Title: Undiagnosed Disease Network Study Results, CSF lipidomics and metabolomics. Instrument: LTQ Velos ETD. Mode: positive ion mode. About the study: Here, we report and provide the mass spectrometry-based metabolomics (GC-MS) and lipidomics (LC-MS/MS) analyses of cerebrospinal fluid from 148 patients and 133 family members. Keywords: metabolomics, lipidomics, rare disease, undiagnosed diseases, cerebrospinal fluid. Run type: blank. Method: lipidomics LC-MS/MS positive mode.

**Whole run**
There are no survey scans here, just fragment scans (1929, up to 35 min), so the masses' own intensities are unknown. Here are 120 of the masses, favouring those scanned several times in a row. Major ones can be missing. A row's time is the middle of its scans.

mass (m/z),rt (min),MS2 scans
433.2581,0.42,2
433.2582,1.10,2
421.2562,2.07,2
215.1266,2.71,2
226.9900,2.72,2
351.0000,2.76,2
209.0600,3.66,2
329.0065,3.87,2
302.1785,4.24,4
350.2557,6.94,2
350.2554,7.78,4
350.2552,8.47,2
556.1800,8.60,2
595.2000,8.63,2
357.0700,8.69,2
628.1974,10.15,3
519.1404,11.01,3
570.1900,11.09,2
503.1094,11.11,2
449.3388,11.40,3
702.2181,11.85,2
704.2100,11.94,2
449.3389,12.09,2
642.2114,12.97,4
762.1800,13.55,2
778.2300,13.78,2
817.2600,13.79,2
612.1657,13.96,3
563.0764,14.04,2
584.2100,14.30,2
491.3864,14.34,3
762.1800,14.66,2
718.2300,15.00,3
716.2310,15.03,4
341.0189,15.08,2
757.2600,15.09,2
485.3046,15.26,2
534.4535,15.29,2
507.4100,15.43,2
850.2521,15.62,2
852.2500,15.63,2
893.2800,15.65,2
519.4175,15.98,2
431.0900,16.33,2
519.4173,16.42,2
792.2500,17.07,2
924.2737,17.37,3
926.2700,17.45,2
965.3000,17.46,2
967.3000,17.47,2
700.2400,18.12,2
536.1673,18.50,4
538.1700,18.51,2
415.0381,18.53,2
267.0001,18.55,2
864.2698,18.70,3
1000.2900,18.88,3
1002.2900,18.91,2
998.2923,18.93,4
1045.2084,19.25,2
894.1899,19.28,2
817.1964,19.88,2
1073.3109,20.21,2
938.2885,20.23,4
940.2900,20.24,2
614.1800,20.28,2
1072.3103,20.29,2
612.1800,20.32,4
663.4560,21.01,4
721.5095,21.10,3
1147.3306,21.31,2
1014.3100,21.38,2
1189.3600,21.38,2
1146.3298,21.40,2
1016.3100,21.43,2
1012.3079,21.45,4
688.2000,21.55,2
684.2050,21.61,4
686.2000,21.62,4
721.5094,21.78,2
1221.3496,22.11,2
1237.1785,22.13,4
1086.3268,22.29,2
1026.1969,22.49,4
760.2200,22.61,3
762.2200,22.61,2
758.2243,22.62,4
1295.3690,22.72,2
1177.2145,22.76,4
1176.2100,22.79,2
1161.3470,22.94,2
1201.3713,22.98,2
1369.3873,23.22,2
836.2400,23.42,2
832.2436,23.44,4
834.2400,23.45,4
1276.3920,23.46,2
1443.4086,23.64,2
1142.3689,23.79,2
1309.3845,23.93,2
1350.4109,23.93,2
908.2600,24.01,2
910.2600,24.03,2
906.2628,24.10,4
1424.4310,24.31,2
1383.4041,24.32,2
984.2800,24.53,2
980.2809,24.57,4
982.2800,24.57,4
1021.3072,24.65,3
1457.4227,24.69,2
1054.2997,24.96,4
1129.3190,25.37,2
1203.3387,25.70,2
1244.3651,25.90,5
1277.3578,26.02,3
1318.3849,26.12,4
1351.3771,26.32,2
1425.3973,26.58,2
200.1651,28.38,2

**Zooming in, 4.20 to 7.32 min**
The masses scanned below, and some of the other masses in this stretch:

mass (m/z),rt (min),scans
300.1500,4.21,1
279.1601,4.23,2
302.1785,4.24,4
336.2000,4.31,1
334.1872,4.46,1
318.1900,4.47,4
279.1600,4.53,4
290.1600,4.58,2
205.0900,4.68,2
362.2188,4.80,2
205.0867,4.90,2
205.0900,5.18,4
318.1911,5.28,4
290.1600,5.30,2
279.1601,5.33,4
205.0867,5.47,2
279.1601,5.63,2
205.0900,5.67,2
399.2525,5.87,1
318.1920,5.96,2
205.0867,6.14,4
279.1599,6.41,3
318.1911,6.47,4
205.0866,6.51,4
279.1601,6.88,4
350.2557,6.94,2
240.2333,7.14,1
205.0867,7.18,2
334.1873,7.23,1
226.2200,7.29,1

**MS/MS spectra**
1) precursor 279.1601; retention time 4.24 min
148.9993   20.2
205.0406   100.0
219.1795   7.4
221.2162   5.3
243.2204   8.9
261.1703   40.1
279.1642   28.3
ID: Ion formula C16H23O4+; adduct and structure open. This scan alone may not settle the call. Much of the strong signal is not assigned to this ion.

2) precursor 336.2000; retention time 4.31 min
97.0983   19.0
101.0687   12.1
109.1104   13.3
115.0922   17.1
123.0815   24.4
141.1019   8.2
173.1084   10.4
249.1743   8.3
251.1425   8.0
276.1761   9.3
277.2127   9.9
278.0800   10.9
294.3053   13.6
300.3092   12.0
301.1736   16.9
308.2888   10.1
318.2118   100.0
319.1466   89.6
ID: Ion formula probably C15H30NO7+. This ion alone may not settle the call. Much of the strong signal is not assigned to this ion.

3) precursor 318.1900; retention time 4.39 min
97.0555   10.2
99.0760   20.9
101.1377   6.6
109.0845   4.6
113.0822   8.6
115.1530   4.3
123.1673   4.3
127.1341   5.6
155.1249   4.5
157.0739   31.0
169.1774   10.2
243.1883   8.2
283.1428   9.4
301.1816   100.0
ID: Ion formula C15H28NO6+; adduct and structure open. This scan alone may not settle the call. Much of the strong signal is not assigned to this ion.

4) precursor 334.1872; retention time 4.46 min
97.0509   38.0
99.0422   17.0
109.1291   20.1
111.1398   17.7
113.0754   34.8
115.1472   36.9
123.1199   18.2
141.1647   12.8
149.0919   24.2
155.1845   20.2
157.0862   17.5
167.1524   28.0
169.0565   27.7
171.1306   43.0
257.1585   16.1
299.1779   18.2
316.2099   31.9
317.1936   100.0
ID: Low-mass fragments fit 141.1647 C10H21+, 115.1472 C8H19+.

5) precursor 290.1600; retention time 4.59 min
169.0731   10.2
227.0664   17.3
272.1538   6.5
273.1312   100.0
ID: Ion formula C13H24NO6+; adduct and structure open. (p = 0.95).
Fragment ions: 273.1312 C13H21O6+

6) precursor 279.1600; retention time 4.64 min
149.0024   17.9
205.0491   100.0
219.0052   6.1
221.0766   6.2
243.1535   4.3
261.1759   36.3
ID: Ion formula C16H23O4+; adduct and structure open. This scan alone may not settle the call. Much of the strong signal is not assigned to this ion.

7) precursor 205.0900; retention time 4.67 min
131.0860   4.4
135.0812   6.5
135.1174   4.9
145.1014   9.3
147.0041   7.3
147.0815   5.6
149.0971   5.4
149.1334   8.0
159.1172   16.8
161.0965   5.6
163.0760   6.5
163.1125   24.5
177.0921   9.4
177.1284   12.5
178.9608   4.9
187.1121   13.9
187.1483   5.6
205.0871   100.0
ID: Unassigned.

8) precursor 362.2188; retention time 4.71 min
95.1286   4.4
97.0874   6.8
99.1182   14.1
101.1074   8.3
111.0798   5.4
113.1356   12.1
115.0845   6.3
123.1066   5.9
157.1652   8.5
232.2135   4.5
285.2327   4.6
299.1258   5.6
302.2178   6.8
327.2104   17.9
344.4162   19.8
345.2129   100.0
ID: Ion formula C17H32NO7+; adduct and structure open. This scan alone may not settle the call. (p = 0.93).
Fragment ions: 99.1182 C7H15+; 111.0798 C7H11O+

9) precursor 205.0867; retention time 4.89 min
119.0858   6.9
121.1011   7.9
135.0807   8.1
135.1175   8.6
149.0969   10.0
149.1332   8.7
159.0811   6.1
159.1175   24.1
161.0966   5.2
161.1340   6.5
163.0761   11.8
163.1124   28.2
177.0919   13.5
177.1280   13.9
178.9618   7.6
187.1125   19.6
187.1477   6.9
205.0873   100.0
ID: Ion formula probably C12H13O3+. This scan alone may not settle the call.

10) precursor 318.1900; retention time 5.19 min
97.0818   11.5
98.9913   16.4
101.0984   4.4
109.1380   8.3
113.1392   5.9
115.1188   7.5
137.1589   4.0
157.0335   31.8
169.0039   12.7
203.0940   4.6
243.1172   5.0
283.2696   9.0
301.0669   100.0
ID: Ion formula C15H28NO6+; adduct and structure open. This scan alone may not settle the call. Much of the strong signal is not assigned to this ion.

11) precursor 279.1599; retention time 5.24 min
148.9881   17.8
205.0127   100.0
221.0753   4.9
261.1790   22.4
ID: Ion formula C16H23O4+; adduct and structure open. This scan alone may not settle the call. Much of the strong signal is not assigned to this ion.

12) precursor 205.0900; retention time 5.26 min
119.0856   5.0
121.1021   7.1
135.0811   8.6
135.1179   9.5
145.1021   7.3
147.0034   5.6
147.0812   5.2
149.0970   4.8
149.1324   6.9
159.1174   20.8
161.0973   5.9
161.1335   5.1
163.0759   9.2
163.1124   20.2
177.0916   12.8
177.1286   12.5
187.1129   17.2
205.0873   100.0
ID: No annotation.

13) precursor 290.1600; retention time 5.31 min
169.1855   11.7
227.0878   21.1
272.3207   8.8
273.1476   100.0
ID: Ion formula C13H24NO6+; adduct and structure open. This scan alone may not settle the call. Much of the strong signal is not assigned to this ion.

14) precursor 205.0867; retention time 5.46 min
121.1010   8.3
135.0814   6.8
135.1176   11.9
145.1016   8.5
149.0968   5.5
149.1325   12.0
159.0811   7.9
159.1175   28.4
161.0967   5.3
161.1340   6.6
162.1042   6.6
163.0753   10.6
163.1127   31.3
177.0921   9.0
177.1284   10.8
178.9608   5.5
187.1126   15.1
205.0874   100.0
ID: Ion formula probably C12H13O3+. This scan alone may not settle the call.

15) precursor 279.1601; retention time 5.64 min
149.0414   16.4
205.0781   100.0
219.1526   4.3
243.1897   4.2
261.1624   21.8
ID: Ion formula probably C16H23O4+. This scan alone may not settle the call. Much of the strong signal is not assigned to this ion.

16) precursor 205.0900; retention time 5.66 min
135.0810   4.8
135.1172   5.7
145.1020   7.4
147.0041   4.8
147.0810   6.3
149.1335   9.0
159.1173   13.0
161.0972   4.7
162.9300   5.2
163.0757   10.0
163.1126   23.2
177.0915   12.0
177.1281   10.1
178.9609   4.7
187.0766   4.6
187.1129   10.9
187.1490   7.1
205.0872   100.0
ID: No confident match or formula.

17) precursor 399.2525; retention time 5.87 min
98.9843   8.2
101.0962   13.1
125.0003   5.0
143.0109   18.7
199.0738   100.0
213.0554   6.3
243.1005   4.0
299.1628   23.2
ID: Putatively Tri(butoxyethyl)phosphate (C18H39O7P, [M+H]+): CCCCOCCOP(=O)(OCCOCCCC)OCCOCCCC.
Fragment ions: 98.9843 H4O4P+; 101.0962 C6H13O+; 125.0003 C2H6O4P+; 143.0109 C2H8O5P+; 243.1005 C8H20O6P+; 299.1628 C12H28O6P+

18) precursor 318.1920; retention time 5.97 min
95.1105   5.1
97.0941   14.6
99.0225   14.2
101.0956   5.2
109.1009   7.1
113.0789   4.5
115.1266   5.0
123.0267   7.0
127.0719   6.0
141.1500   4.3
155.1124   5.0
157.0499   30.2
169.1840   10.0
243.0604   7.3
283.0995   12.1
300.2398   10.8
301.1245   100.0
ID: Ion formula C15H28NO6+; adduct and structure open. This scan alone may not settle the call. Much of the strong signal is not assigned to this ion.

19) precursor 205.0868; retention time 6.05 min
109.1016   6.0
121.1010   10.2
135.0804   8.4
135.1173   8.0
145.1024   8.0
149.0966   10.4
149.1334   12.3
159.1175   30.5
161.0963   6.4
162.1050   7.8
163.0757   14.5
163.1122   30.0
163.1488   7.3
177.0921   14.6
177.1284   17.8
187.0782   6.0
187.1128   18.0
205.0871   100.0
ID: Ion formula probably C12H13O3+. This scan alone may not settle the call.

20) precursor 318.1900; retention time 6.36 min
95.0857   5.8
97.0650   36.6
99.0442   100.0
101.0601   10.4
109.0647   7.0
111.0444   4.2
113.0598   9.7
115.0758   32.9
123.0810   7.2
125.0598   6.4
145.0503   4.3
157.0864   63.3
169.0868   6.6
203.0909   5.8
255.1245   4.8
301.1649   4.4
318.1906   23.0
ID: Ion C15H28NO6+, likely [M+NH4]+ of C15H24O6; structure open. (p = 0.93).
Fragment ions: 95.0857 C7H11+; 97.0650 C6H9O+; 99.0442 C5H7O2+; 101.0601 C5H9O2+; 109.0647 C7H9O+; 111.0444 C6H7O2+; 113.0598 C6H9O2+; 115.0758 C6H11O2+; 123.0810 C8H11O+; 125.0598 C7H9O2+; 145.0503 C6H9O4+; 157.0864 C8H13O3+; 169.0868 C9H13O3+; 203.0909 C9H15O5+; 255.1245 C13H19O5+; 301.1649 C15H25O6+; 318.1906 C15H28NO6+ precursor

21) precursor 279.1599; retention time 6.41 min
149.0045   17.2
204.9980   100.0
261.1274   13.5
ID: Ion formula C16H23O4+; adduct and structure open. This scan alone may not settle the call. Much of the strong signal is not assigned to this ion.

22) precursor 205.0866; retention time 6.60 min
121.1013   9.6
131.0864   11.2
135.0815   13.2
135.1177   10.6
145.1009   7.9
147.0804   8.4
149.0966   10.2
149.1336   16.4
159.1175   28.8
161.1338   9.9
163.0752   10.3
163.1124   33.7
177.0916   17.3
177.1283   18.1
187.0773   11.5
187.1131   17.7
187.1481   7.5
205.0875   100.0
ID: Ion formula probably C12H13O3+. This scan alone may not settle the call.

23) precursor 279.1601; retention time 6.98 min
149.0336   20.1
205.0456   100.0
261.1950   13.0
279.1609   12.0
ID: Ion formula C16H23O4+; adduct and structure open. This scan alone may not settle the call. Much of the strong signal is not assigned to this ion.

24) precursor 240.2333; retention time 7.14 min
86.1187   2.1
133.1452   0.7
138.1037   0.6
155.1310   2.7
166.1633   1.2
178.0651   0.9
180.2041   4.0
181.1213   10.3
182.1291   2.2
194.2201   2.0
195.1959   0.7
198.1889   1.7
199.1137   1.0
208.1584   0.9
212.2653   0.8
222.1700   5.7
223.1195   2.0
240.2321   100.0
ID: Ion formula probably C15H30NO+. May be an in-source fragment.

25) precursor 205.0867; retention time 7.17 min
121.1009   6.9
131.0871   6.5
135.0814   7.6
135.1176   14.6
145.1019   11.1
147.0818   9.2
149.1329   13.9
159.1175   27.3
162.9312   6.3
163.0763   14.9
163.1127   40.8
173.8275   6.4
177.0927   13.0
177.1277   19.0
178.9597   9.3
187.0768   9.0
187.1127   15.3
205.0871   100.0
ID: Ion formula probably C12H13O3+. This scan alone may not settle the call.

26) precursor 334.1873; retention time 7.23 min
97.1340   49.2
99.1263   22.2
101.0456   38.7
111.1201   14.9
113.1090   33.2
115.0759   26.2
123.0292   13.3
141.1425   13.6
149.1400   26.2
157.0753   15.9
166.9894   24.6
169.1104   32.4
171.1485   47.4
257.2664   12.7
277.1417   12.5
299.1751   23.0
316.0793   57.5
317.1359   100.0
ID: Low-mass fragments fit 149.1400 C5H17N4O+, 113.1090 C6H13N2+.

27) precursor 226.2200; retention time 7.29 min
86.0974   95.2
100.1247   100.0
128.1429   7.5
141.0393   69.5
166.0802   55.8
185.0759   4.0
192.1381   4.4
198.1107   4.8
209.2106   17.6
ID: Unknown.

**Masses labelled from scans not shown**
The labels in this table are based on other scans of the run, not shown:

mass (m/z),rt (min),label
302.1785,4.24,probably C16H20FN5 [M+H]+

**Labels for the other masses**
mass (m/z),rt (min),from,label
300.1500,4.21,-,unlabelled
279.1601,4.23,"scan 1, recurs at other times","probably C16H23O4+ (the spectrum may be mixed) (perhaps background, or a peak's tail)"
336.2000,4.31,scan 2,tentatively C15H30NO7+ (the spectrum may be mixed)
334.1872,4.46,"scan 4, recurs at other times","unlabelled (perhaps background, or a peak's tail)"
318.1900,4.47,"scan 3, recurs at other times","probably C15H28NO6+ (the spectrum may be mixed) (perhaps background, or a peak's tail)"
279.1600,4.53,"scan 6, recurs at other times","probably C16H23O4+ (the spectrum may be mixed) (perhaps background, or a peak's tail)"
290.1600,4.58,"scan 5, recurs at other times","C13H24NO6+ (perhaps background, or a peak's tail)"
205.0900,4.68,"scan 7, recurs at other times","unlabelled (perhaps background, or a peak's tail)"
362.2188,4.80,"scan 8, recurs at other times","probably C17H32NO7+ (perhaps background, or a peak's tail)"
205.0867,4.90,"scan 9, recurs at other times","tentatively C12H13O3+ (perhaps background, or a peak's tail)"
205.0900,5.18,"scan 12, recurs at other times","unlabelled (perhaps background, or a peak's tail)"
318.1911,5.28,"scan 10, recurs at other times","probably C15H28NO6+ (the spectrum may be mixed) (perhaps background, or a peak's tail)"
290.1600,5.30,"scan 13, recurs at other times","probably C13H24NO6+ (the spectrum may be mixed) (perhaps background, or a peak's tail)"
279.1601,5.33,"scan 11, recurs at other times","probably C16H23O4+ (the spectrum may be mixed) (perhaps background, or a peak's tail)"
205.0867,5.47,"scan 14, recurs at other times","tentatively C12H13O3+ (perhaps background, or a peak's tail)"
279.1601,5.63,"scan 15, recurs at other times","tentatively C16H23O4+ (the spectrum may be mixed) (perhaps background, or a peak's tail)"
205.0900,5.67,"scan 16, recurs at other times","unlabelled (perhaps background, or a peak's tail)"
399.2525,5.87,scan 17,"putatively Tri(butoxyethyl)phosphate, C18H39O7P [M+H]+, usually a lab contaminant"
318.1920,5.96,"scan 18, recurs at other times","probably C15H28NO6+ (the spectrum may be mixed) (perhaps background, or a peak's tail)"
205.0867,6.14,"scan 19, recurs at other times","tentatively C12H13O3+ (perhaps background, or a peak's tail)"
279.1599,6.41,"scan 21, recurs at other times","probably C16H23O4+ (the spectrum may be mixed) (perhaps background, or a peak's tail)"
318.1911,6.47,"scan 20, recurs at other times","probably C15H24O6 [M+NH4]+ (perhaps background, or a peak's tail)"
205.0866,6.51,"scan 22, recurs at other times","tentatively C12H13O3+ (perhaps background, or a peak's tail)"
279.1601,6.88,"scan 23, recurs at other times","probably C16H23O4+ (the spectrum may be mixed) (perhaps background, or a peak's tail)"
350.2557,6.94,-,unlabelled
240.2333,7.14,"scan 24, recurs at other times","tentatively C15H30NO+ (perhaps background, or a peak's tail)"
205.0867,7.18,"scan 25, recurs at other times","tentatively C12H13O3+ (perhaps background, or a peak's tail)"
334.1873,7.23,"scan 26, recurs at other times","unlabelled (perhaps background, or a peak's tail)"
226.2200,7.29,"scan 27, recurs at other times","unlabelled (perhaps background, or a peak's tail)"